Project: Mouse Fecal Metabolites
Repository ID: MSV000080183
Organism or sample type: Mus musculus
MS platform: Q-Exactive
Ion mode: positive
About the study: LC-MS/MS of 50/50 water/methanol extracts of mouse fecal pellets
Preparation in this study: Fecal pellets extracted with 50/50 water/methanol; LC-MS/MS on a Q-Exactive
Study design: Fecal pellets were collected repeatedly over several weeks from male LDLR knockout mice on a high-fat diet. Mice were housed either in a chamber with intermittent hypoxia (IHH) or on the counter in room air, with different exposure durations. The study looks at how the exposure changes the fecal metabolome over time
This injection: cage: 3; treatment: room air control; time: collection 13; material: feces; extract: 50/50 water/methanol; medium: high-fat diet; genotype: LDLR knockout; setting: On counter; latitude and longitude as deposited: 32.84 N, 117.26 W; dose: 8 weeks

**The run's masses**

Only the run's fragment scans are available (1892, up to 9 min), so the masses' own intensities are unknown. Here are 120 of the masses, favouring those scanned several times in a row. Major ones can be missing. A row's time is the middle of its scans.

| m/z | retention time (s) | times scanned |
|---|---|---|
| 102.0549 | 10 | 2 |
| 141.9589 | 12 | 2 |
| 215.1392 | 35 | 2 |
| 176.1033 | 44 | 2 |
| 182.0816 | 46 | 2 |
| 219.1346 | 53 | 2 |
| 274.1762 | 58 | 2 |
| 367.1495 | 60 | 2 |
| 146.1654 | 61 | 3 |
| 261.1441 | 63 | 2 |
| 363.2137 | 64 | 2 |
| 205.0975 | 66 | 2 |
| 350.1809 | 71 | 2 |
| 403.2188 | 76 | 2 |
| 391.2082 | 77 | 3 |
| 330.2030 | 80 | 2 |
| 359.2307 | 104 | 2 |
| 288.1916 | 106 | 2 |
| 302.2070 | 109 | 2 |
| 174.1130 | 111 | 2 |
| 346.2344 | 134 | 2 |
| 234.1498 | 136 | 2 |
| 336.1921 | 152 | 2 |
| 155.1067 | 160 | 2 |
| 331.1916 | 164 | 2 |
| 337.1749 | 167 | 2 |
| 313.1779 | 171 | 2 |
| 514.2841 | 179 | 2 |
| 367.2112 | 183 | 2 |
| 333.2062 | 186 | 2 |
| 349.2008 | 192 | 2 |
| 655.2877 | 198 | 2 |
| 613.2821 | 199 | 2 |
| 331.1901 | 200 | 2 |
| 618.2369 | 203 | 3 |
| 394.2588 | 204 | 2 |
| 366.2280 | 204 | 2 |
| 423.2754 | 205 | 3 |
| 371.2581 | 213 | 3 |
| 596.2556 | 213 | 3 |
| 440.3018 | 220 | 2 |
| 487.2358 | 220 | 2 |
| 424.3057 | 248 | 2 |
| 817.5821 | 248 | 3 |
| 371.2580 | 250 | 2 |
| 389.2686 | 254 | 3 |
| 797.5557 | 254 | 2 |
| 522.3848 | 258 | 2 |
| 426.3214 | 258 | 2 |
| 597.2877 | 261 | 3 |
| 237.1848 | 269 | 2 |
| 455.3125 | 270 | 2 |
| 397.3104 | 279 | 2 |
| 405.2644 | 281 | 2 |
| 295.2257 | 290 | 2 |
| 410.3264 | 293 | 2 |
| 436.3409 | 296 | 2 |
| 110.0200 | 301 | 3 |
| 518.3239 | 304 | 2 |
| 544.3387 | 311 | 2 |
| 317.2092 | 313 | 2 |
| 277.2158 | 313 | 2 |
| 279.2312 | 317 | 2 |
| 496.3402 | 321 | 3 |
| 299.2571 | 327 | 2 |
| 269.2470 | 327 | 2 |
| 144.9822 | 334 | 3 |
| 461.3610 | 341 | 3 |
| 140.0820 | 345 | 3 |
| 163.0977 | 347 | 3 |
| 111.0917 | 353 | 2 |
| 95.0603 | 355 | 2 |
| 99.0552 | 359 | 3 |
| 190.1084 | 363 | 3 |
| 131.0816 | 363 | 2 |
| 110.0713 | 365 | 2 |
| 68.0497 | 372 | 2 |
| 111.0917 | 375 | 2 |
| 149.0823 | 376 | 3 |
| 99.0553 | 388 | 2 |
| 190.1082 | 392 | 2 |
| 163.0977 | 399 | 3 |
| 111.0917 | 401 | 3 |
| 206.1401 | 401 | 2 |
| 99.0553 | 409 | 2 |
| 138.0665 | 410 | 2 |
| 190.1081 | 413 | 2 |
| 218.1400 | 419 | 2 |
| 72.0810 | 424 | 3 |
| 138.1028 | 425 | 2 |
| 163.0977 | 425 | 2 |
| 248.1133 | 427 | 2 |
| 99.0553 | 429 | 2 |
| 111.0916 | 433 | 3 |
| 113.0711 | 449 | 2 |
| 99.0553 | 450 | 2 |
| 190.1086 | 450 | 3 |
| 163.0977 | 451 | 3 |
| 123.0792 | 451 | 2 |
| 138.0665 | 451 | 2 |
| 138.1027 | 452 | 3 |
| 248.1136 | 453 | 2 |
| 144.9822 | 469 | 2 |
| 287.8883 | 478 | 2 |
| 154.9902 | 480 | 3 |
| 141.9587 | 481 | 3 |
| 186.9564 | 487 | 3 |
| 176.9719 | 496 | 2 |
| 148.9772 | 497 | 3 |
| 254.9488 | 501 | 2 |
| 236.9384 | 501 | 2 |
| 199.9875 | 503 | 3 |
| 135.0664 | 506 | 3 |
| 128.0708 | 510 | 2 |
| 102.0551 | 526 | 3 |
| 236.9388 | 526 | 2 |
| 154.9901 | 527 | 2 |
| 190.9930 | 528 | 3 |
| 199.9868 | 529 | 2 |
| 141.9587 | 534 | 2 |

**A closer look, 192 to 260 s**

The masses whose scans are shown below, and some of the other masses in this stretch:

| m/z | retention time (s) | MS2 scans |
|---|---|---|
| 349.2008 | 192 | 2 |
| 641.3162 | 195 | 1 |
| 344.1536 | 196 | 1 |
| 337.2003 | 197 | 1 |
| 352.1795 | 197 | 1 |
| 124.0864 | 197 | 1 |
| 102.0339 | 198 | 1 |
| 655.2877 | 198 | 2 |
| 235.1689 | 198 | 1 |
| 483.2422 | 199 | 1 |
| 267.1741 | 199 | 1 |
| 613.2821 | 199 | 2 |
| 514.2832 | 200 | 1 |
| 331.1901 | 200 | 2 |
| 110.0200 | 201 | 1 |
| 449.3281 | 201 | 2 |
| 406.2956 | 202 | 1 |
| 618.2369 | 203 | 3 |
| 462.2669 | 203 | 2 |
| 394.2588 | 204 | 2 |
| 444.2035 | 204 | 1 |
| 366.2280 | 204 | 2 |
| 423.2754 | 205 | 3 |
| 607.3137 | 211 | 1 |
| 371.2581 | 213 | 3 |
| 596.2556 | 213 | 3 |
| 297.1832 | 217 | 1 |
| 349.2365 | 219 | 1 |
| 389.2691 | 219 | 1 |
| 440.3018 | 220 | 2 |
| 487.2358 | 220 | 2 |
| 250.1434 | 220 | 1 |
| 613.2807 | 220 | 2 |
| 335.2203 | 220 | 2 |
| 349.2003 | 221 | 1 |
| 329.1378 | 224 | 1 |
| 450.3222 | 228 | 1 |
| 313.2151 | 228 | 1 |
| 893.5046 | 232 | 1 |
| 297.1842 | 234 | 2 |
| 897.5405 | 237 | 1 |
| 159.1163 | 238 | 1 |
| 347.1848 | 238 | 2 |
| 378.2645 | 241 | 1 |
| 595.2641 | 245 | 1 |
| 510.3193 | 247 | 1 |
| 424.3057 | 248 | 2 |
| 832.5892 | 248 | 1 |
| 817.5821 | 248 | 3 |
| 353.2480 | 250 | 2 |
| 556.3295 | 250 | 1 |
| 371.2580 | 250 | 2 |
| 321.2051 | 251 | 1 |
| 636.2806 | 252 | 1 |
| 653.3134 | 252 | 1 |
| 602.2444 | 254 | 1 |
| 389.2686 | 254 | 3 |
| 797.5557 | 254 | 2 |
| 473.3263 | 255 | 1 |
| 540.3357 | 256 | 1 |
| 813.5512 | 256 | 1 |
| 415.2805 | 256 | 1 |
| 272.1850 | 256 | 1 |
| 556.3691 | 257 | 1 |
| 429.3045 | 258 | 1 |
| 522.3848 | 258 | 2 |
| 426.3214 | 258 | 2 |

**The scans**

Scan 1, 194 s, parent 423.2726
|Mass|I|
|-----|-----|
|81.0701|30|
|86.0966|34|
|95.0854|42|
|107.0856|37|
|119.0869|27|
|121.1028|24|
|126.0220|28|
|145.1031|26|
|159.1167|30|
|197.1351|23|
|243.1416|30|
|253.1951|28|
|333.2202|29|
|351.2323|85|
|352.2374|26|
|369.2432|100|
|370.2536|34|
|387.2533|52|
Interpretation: Precursor loses 2 H2O to 387.2533, 3 H2O to 369.2432. By mass alone: 159.1167 C12H15+, 107.0856 C8H11+, 95.0854 C7H11+, 86.0966 C5H12N+, 81.0701 C6H9+. Possible markers: 86.0966 (leucine or isoleucine immonium). Formula: undetermined. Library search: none.

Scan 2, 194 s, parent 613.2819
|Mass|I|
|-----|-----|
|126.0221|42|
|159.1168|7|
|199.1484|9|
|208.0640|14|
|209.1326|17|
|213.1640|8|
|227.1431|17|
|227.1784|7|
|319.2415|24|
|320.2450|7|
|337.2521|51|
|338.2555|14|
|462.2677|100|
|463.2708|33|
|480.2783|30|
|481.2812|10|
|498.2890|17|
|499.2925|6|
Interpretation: [M+NH4]+ of C26H45NO10S2; a weak lead is 3-Sulfocholyltaurine, CC(CCC(=O)NCCS(=O)(=O)O)C1CCC2C3C(O)CC4CC(OS(=O)(=O)O)CCC4(C)C3CC(O)C12C or something close to it. (p = 0.52). Class: Steroids and steroid derivatives.
Peak formulas, by exact mass: 126.0221 C2H8NO3S+ | 159.1168 C12H15+ | 199.1484 C15H19+ | 208.0640 C7H14NO4S+ | 213.1640 C16H21+ | 227.1431 C16H19O+ | 227.1784 C17H23+ | 462.2677 C22H40NO9+ | 498.2890 C23H48NO6S2+
Ranked candidates for C26H45NO10S2 [M+NH4]+: 3-Sulfocholyltaurine, CC(CCC(=O)NCCS(=O)(=O)O)C1CCC2C3C(O)CC4CC(OS(=O)(=O)O)CCC4(C)C3CC(O)C12C (0.28) | CC(CCC(=O)NCCS(=O)(=O)O)C1CCC2C3C(OS(=O)(=O)O)CC4CC(O)CCC4(C)C3CC(O)C12C (0.14) | CC(CCC(=O)NCCS(=O)(=O)O)C1CCC2C3C(O)CC4CC(O)CCC4(C)C3CC(OS(=O)(=O)O)C12C (in silico) (0.03) | something else (0.55)

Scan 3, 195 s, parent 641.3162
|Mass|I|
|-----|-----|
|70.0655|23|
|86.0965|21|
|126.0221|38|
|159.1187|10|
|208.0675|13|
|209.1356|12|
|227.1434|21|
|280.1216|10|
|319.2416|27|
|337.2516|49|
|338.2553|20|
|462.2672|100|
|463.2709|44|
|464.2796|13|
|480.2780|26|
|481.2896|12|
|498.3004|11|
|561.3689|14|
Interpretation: By mass alone: 86.0965 C5H12N+, 70.0655 C4H8N+. Possible markers: 86.0965 (leucine or isoleucine immonium), 70.0655 (proline immonium). Formula: undetermined. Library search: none.

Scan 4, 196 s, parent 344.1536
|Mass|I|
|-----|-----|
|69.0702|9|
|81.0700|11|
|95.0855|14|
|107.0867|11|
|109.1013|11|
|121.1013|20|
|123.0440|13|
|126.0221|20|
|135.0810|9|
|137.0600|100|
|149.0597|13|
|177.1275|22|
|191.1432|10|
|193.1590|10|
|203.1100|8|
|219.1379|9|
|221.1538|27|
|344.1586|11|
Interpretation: Tentative composition C16H26NO5S+. (p = 0.53).
Peak formulas, by exact mass: 69.0702 C5H9+ | 81.0700 C6H9+ | 95.0855 C7H11+ | 109.1013 C8H13+ | 121.1013 C9H13+ | 123.0440 C7H7O2+ | 126.0221 C2H8NO3S+ | 135.0810 C9H11O+ | 137.0600 C8H9O2+ | 149.0597 C9H9O2+ | 177.1275 C12H17O+ | 191.1432 C13H19O+ | 193.1590 C13H21O+ | 203.1100 C10H19O2S+ | 219.1379 C14H19O2+ | 221.1538 C14H21O2+

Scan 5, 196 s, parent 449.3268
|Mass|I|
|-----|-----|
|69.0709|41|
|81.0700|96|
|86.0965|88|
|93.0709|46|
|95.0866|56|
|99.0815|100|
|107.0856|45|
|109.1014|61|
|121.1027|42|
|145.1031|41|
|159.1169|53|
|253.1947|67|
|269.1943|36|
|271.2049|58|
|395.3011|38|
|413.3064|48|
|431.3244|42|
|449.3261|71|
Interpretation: Precursor loses 2 H2O to 413.3064. By mass alone: 159.1169 C12H15+, 109.1014 C8H13+, 107.0856 C8H11+, 99.0815 C6H11O+, 95.0866 C7H11+, 93.0709 C7H9+, 86.0965 C5H12N+, 81.0700 C6H9+, 69.0709 C5H9+. Possible markers: 86.0965 (leucine or isoleucine immonium). Formula: undetermined. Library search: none.

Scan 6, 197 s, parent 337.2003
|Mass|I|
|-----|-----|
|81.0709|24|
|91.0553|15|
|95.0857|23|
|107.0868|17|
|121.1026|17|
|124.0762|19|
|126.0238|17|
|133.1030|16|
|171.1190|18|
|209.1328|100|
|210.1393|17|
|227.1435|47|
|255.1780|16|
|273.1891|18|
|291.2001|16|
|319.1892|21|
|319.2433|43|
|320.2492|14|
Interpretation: Tentative composition C19H29O5+.

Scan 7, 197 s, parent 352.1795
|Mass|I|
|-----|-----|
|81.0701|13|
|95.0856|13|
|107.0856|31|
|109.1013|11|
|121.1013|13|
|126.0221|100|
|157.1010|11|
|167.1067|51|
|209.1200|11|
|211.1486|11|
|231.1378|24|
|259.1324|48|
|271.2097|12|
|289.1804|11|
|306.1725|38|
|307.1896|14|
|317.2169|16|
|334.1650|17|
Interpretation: Ion C15H30NO6S+, likely [M+H]+ of C15H29NO6S; structure open. (p = 0.81).
Peak formulas, by exact mass: 81.0701 C6H9+ | 95.0856 C7H11+ | 107.0856 C8H11+ | 109.1013 C8H13+ | 121.1013 C9H13+ | 126.0221 C2H8NO3S+ | 157.1010 C12H13+ | 167.1067 C10H15O2+ | 209.1200 C9H21O3S+ | 306.1725 C14H28NO4S+ loss of CH2O2
Ranked candidates for C15H29NO6S [M+H]+: O=C(O)CCCCCCCCCCCC(=O)NCCS(=O)(=O)O (in silico) (0.16) | something else (0.84)

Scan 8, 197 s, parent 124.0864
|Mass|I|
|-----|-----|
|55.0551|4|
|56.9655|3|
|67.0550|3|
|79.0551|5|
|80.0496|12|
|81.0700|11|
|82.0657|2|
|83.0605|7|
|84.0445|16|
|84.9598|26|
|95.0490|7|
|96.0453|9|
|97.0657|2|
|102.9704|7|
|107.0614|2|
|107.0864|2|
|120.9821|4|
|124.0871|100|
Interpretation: Tentative composition C6H10N3+.

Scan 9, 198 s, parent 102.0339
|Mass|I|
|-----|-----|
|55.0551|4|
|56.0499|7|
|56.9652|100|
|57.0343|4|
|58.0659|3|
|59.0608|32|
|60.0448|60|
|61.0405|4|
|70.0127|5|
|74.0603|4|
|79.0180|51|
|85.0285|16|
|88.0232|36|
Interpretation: Formula: undetermined. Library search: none.

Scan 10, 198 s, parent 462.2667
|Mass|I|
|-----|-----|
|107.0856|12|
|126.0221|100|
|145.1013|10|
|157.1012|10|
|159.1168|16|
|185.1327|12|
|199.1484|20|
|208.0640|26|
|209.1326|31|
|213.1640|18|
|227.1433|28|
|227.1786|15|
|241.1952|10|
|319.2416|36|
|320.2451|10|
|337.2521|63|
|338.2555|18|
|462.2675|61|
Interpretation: Tentative composition C26H40NO4S+. (p = 0.64).
Peak formulas, by exact mass: 107.0856 C8H11+ | 126.0221 C2H8NO3S+ | 145.1013 C11H13+ | 157.1012 C12H13+ | 159.1168 C12H15+ | 185.1327 C14H17+ | 199.1484 C15H19+ | 208.0640 C7H14NO4S+ | 209.1326 C16H17+ | 213.1640 C16H21+ | 227.1433 C16H19O+ | 227.1786 C17H23+ | 241.1952 C18H25+ | 319.2416 C24H31+ | 337.2521 C24H33O+ | 462.2675 C26H40NO4S+ precursor

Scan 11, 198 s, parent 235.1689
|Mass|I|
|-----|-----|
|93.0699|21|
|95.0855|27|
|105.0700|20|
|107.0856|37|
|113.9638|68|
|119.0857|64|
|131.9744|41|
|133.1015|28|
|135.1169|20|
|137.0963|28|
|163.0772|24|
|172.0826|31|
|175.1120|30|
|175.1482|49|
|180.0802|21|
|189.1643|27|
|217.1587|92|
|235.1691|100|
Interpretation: Ion C15H23O2+, likely [M+H]+ of C15H22O2; structure open. (p = 0.85).
Peak formulas, by exact mass: 93.0699 C7H9+ | 95.0855 C7H11+ | 105.0700 C8H9+ | 107.0856 C8H11+ | 119.0857 C9H11+ | 133.1015 C10H13+ | 135.1169 C10H15+ | 137.0963 C9H13O+ loss of C6H10O | 175.1120 C12H15O+ loss of C3H8O | 175.1482 C13H19+ loss of C2H4O2 | 189.1643 C14H21+ loss of CH2O2 | 217.1587 C15H21O+ loss of H2O | 235.1691 C15H23O2+ precursor
Ranked candidates for C15H22O2 [M+H]+: Valerenic acid, CC(=CC1CCC(C)C2CCC(C)=C12)C(=O)O (0.20) | something else (0.80)

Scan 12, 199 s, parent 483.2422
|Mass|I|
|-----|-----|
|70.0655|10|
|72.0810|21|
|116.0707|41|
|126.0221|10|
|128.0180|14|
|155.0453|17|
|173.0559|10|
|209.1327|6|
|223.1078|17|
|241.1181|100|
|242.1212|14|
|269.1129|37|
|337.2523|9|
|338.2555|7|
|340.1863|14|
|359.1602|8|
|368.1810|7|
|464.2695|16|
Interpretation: By mass alone: 116.0707 C5H10NO2+, 72.0810 C4H10N+, 70.0655 C4H8N+. Formula: undetermined. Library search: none.

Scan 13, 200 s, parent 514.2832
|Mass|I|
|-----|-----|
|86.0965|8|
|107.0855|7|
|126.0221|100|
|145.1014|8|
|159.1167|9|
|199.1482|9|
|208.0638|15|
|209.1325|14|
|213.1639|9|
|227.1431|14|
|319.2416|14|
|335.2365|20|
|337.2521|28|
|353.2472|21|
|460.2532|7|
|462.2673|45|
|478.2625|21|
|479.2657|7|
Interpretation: Ion C26H44NO7S+, likely [M+H]+ of C26H43NO7S; structure open. (p = 0.78).
Peak formulas, by exact mass: 86.0965 C5H12N+ | 107.0855 C8H11+ | 126.0221 C2H8NO3S+ | 145.1014 C11H13+ | 159.1167 C12H15+ | 199.1482 C15H19+ | 208.0638 C7H14NO4S+ | 209.1325 C16H17+ | 213.1639 C16H21+ | 227.1431 C16H19O+ | 319.2416 C24H31+ | 335.2365 C24H31O+ | 337.2521 C24H33O+ | 353.2472 C24H33O2+ | 460.2532 C26H38NO4S+ loss of 3 H2O | 478.2625 C26H40NO5S+ loss of 2 H2O
Ranked candidates for C26H43NO7S [M+H]+: 7-oxo-taurodeoxycholate, CC(CCC(=O)NCCS(=O)(=O)O)C1CCC2C3C(=O)CC4CC(O)CCC4(C)C3CC(O)C12C (0.11) | CC(CCC(=O)NCCS(=O)(=O)O)C1CCC2C3C(=O)C(O)C4CC(O)CCC4(C)C3CCC12C (in silico) (0.06) | something else (0.83)

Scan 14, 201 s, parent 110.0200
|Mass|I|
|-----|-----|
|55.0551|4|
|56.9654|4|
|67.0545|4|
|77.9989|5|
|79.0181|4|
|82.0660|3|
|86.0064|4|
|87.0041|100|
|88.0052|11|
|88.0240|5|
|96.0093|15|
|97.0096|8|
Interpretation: Likely inorganic or metal-containing ion. A better scan would help confirm this. (p = 0.89)

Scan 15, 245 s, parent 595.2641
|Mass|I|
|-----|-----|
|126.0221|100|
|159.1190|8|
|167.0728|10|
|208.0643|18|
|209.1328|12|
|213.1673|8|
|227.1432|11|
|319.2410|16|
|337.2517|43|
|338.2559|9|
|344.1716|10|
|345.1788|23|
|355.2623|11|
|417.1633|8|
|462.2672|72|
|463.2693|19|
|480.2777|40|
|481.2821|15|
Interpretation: Formula: undetermined. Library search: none.

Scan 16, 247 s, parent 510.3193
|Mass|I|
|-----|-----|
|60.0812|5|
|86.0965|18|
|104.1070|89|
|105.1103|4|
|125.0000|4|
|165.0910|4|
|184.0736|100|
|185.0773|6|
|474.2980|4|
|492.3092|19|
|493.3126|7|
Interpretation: Tentatively the lipid LPC 16:1;O (C24H48NO8P, [M+H]+). (p = 0.95).
Peak formulas, by exact mass: 60.0812 C3H10N+ | 86.0965 C5H12N+ | 104.1070 C5H14NO+ | 125.0000 C2H6O4P+ | 184.0736 C5H15NO4P+ | 492.3092 C24H47NO7P+ loss of H2O

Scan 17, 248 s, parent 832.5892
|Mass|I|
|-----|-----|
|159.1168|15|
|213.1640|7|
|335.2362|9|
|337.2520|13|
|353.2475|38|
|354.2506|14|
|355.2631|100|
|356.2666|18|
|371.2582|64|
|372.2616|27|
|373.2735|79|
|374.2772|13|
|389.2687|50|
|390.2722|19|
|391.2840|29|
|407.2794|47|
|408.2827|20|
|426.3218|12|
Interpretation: By mass alone: 159.1168 C12H15+. Formula: undetermined. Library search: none.

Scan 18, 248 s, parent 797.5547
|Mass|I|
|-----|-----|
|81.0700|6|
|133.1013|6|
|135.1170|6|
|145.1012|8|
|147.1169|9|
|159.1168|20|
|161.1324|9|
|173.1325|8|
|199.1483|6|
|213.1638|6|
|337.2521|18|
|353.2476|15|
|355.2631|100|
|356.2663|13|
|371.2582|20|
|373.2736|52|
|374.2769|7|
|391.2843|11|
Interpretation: By mass alone: 173.1325 C13H17+, 161.1324 C12H17+, 159.1168 C12H15+, 147.1169 C11H15+, 145.1012 C11H13+, 135.1170 C10H15+, 133.1013 C10H13+, 81.0700 C6H9+. Formula: undetermined. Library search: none.

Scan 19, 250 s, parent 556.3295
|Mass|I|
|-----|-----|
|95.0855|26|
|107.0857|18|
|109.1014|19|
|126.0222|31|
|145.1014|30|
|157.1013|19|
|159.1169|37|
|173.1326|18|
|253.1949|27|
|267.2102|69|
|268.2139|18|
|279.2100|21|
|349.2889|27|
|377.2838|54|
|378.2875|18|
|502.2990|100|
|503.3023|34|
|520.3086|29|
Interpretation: Ion C29H50NO7S+, likely [M+H]+ of C29H49NO7S; structure open. (p = 0.86).
Peak formulas, by exact mass: 95.0855 C7H11+ | 107.0857 C8H11+ | 109.1014 C8H13+ | 126.0222 C2H8NO3S+ | 145.1014 C11H13+ | 157.1013 C12H13+ | 159.1169 C12H15+ | 173.1326 C13H17+ | 253.1949 C19H25+ | 267.2102 C20H27+ | 279.2100 C21H27+ | 349.2889 C26H37+ | 377.2838 C27H37O+ | 502.2990 C29H44NO4S+ loss of 3 H2O | 520.3086 C29H46NO5S+ loss of 2 H2O

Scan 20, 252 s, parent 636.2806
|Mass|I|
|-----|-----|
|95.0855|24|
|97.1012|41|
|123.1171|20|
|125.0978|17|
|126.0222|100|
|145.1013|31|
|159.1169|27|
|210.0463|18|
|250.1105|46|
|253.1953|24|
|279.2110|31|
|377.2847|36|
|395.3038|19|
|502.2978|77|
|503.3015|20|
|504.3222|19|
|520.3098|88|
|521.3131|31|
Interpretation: By mass alone: 159.1169 C12H15+, 145.1013 C11H13+, 123.1171 C9H15+, 97.1012 C7H13+, 95.0855 C7H11+. Formula: undetermined. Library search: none.

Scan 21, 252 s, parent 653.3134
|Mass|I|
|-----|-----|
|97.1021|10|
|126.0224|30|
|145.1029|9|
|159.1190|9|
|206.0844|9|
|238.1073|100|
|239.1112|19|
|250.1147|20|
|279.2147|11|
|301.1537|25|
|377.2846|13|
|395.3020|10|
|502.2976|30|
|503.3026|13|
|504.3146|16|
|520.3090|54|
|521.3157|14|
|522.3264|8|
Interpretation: Tentative composition C29H53N2O10S2+. Another ion of the same compound would help confirm this. (p = 0.55).
Peak formulas, by exact mass: 97.1021 C7H13+ | 126.0224 C2H8NO3S+ | 206.0844 C8H16NO3S+ | 238.1073 C12H16NO4+ | 279.2147 C18H31S+ | 301.1537 C17H21N2O3+ | 395.3020 C20H43O7+ | 502.2976 C26H46O7S+• | 520.3090 C25H46NO10+ | 521.3157 C26H49O8S+

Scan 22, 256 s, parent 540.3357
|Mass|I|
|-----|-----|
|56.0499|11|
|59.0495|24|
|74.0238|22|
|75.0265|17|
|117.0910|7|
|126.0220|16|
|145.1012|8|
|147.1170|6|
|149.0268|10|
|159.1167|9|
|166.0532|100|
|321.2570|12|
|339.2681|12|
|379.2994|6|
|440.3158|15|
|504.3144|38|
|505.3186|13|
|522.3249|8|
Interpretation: Tentative composition C29H50NO6S+. (p = 0.54).
Peak formulas, by exact mass: 56.0499 C3H6N+ | 59.0495 C3H7O+ | 74.0238 C2H4NO2+ | 75.0265 C3H7S+ | 117.0910 C6H13O2+ | 126.0220 C2H8NO3S+ | 145.1012 C11H13+ | 147.1170 C11H15+ | 149.0268 C5H9O3S+ | 159.1167 C12H15+ | 166.0532 C5H12NO3S+ | 339.2681 C24H35O+ | 379.2994 C27H39O+ | 440.3158 C28H42NO3+ | 504.3144 C29H46NO4S+ loss of 2 H2O | 522.3249 C29H48NO5S+ loss of H2O

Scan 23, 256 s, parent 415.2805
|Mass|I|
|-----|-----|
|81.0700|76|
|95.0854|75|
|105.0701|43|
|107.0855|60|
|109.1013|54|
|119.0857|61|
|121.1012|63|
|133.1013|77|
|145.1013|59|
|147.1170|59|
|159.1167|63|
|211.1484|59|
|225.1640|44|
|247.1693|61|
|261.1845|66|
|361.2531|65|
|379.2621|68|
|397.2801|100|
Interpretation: Tentative composition C24H40NaO4+. A better scan would help confirm this. (p = 0.83).
Peak formulas, by exact mass: 81.0700 C6H9+ | 95.0854 C7H11+ | 105.0701 C8H9+ | 107.0855 C8H11+ | 109.1013 C8H13+ | 119.0857 C9H11+ | 121.1012 C9H13+ | 133.1013 C10H13+ | 145.1013 C11H13+ | 147.1170 C11H15+ | 159.1167 C12H15+ | 211.1484 C16H19+ | 225.1640 C17H21+ | 247.1693 C16H23O2+ | 261.1845 C17H25O2+

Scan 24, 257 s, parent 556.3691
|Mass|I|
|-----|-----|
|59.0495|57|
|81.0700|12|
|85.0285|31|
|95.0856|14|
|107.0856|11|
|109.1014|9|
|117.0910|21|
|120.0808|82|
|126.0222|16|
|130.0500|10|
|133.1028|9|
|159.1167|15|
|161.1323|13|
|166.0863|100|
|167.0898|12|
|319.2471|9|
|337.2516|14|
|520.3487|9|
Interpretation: By mass alone: 161.1323 C12H17+, 159.1167 C12H15+, 130.0500 C5H8NO3+, 120.0808 C8H10N+, 109.1014 C8H13+, 107.0856 C8H11+, 95.0856 C7H11+, 85.0285 C4H5O2+, 81.0700 C6H9+, 59.0495 C3H7O+. Possible markers: 120.0808 (phenylalanine immonium). Formula: undetermined. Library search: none.

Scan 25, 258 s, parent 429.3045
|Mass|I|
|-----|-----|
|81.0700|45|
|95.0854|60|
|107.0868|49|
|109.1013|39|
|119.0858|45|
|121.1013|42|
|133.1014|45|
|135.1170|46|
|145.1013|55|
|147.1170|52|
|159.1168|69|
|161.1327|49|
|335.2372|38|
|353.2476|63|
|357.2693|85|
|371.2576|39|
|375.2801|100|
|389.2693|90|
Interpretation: Tentative composition C21H41N4O5+. The call may need more than this one scan. (p = 0.66).
Peak formulas, by exact mass: 81.0700 C6H9+ | 95.0854 C7H11+ | 109.1013 C8H13+ | 119.0858 C9H11+ | 121.1013 C9H13+ | 133.1014 C10H13+ | 135.1170 C10H15+ | 145.1013 C11H13+ | 147.1170 C11H15+ | 159.1168 C12H15+ | 161.1327 C12H17+

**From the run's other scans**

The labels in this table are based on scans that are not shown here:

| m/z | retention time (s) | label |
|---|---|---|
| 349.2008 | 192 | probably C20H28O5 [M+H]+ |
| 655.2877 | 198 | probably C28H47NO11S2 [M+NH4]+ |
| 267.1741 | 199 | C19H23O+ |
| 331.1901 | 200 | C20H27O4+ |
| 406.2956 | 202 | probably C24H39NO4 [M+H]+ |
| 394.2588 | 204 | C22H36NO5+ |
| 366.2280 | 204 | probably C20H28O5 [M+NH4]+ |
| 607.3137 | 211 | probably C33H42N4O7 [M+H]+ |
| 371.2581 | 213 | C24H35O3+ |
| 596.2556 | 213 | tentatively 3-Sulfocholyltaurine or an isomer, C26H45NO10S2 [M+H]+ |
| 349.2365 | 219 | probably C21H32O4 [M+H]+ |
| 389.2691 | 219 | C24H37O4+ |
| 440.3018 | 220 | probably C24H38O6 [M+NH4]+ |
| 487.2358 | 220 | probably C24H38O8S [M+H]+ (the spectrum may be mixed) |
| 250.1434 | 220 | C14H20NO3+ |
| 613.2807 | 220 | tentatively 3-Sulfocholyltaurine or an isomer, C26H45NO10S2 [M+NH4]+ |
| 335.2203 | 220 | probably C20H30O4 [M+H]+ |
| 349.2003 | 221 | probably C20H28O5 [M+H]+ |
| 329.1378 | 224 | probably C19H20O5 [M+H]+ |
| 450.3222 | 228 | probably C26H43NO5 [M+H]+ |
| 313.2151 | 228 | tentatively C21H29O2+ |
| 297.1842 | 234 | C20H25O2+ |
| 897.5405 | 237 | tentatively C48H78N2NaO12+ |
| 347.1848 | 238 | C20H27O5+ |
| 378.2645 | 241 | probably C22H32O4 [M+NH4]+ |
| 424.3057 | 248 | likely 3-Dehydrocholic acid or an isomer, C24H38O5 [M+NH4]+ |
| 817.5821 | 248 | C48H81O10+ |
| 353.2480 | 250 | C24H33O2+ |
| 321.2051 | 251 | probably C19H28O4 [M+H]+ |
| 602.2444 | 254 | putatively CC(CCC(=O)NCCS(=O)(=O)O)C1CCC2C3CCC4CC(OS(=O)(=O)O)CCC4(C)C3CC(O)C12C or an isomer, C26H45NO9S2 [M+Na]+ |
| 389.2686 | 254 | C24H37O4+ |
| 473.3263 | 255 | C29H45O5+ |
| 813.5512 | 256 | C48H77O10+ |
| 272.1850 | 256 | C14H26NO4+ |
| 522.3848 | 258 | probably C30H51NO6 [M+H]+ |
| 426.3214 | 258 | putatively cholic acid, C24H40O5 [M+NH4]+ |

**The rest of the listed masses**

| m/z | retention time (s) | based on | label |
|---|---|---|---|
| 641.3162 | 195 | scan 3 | unknown |
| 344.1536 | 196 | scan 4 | tentatively C16H26NO5S+ |
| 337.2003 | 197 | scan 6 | tentatively C19H29O5+ |
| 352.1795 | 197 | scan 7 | probably C15H29NO6S [M+H]+ |
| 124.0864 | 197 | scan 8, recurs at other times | tentatively C6H10N3+ (perhaps background, or a peak's tail) |
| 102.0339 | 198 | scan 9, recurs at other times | unknown (perhaps background, or a peak's tail) |
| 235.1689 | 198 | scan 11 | probably C15H22O2 [M+H]+ |
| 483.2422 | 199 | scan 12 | unknown |
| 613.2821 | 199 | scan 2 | tentatively 3-Sulfocholyltaurine or an isomer, C26H45NO10S2 [M+NH4]+ |
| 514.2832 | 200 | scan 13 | probably C26H43NO7S [M+H]+ |
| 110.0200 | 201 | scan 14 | probably an inorganic or metal-containing ion |
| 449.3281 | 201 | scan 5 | unknown |
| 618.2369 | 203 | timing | probably [M+Na]+ of the molecule that gives 613.2821 (tentatively 3-Sulfocholyltaurine or an isomer) |
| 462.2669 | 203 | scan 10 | tentatively C26H40NO4S+ |
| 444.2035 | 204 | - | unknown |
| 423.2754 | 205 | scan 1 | unknown |
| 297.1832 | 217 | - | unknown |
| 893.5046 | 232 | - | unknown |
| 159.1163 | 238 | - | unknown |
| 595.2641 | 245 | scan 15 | unknown |
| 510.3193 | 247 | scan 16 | tentatively LPC 16:1;O, C24H48NO8P [M+H]+ |
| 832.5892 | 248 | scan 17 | unknown |
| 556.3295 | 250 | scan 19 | probably C29H49NO7S [M+H]+ |
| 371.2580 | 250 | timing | probably [M+H-2H2O]+ of the molecule that gives 424.3057 (likely 3-Dehydrocholic acid or an isomer) |
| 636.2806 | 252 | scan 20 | unknown |
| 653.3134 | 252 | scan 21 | tentatively C29H53N2O10S2+ |
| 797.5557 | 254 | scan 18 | unknown |
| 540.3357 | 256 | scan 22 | tentatively C29H50NO6S+ |
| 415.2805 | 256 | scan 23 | tentatively C24H40NaO4+ |
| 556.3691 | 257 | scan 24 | unknown |
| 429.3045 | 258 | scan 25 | tentatively C21H41N4O5+ |

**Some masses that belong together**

- At 199 s, 2 masses probably come from one molecule, tentatively 3-Sulfocholyltaurine or an isomer (C26H45NO10S2): 613.2821 [M+NH4]+ and 618.2369 [M+Na]+.
- At 248 s, 2 masses probably come from one molecule, likely 3-Dehydrocholic acid or an isomer (C24H38O5): 424.3057 [M+NH4]+ and 371.2580 [M+H-2H2O]+.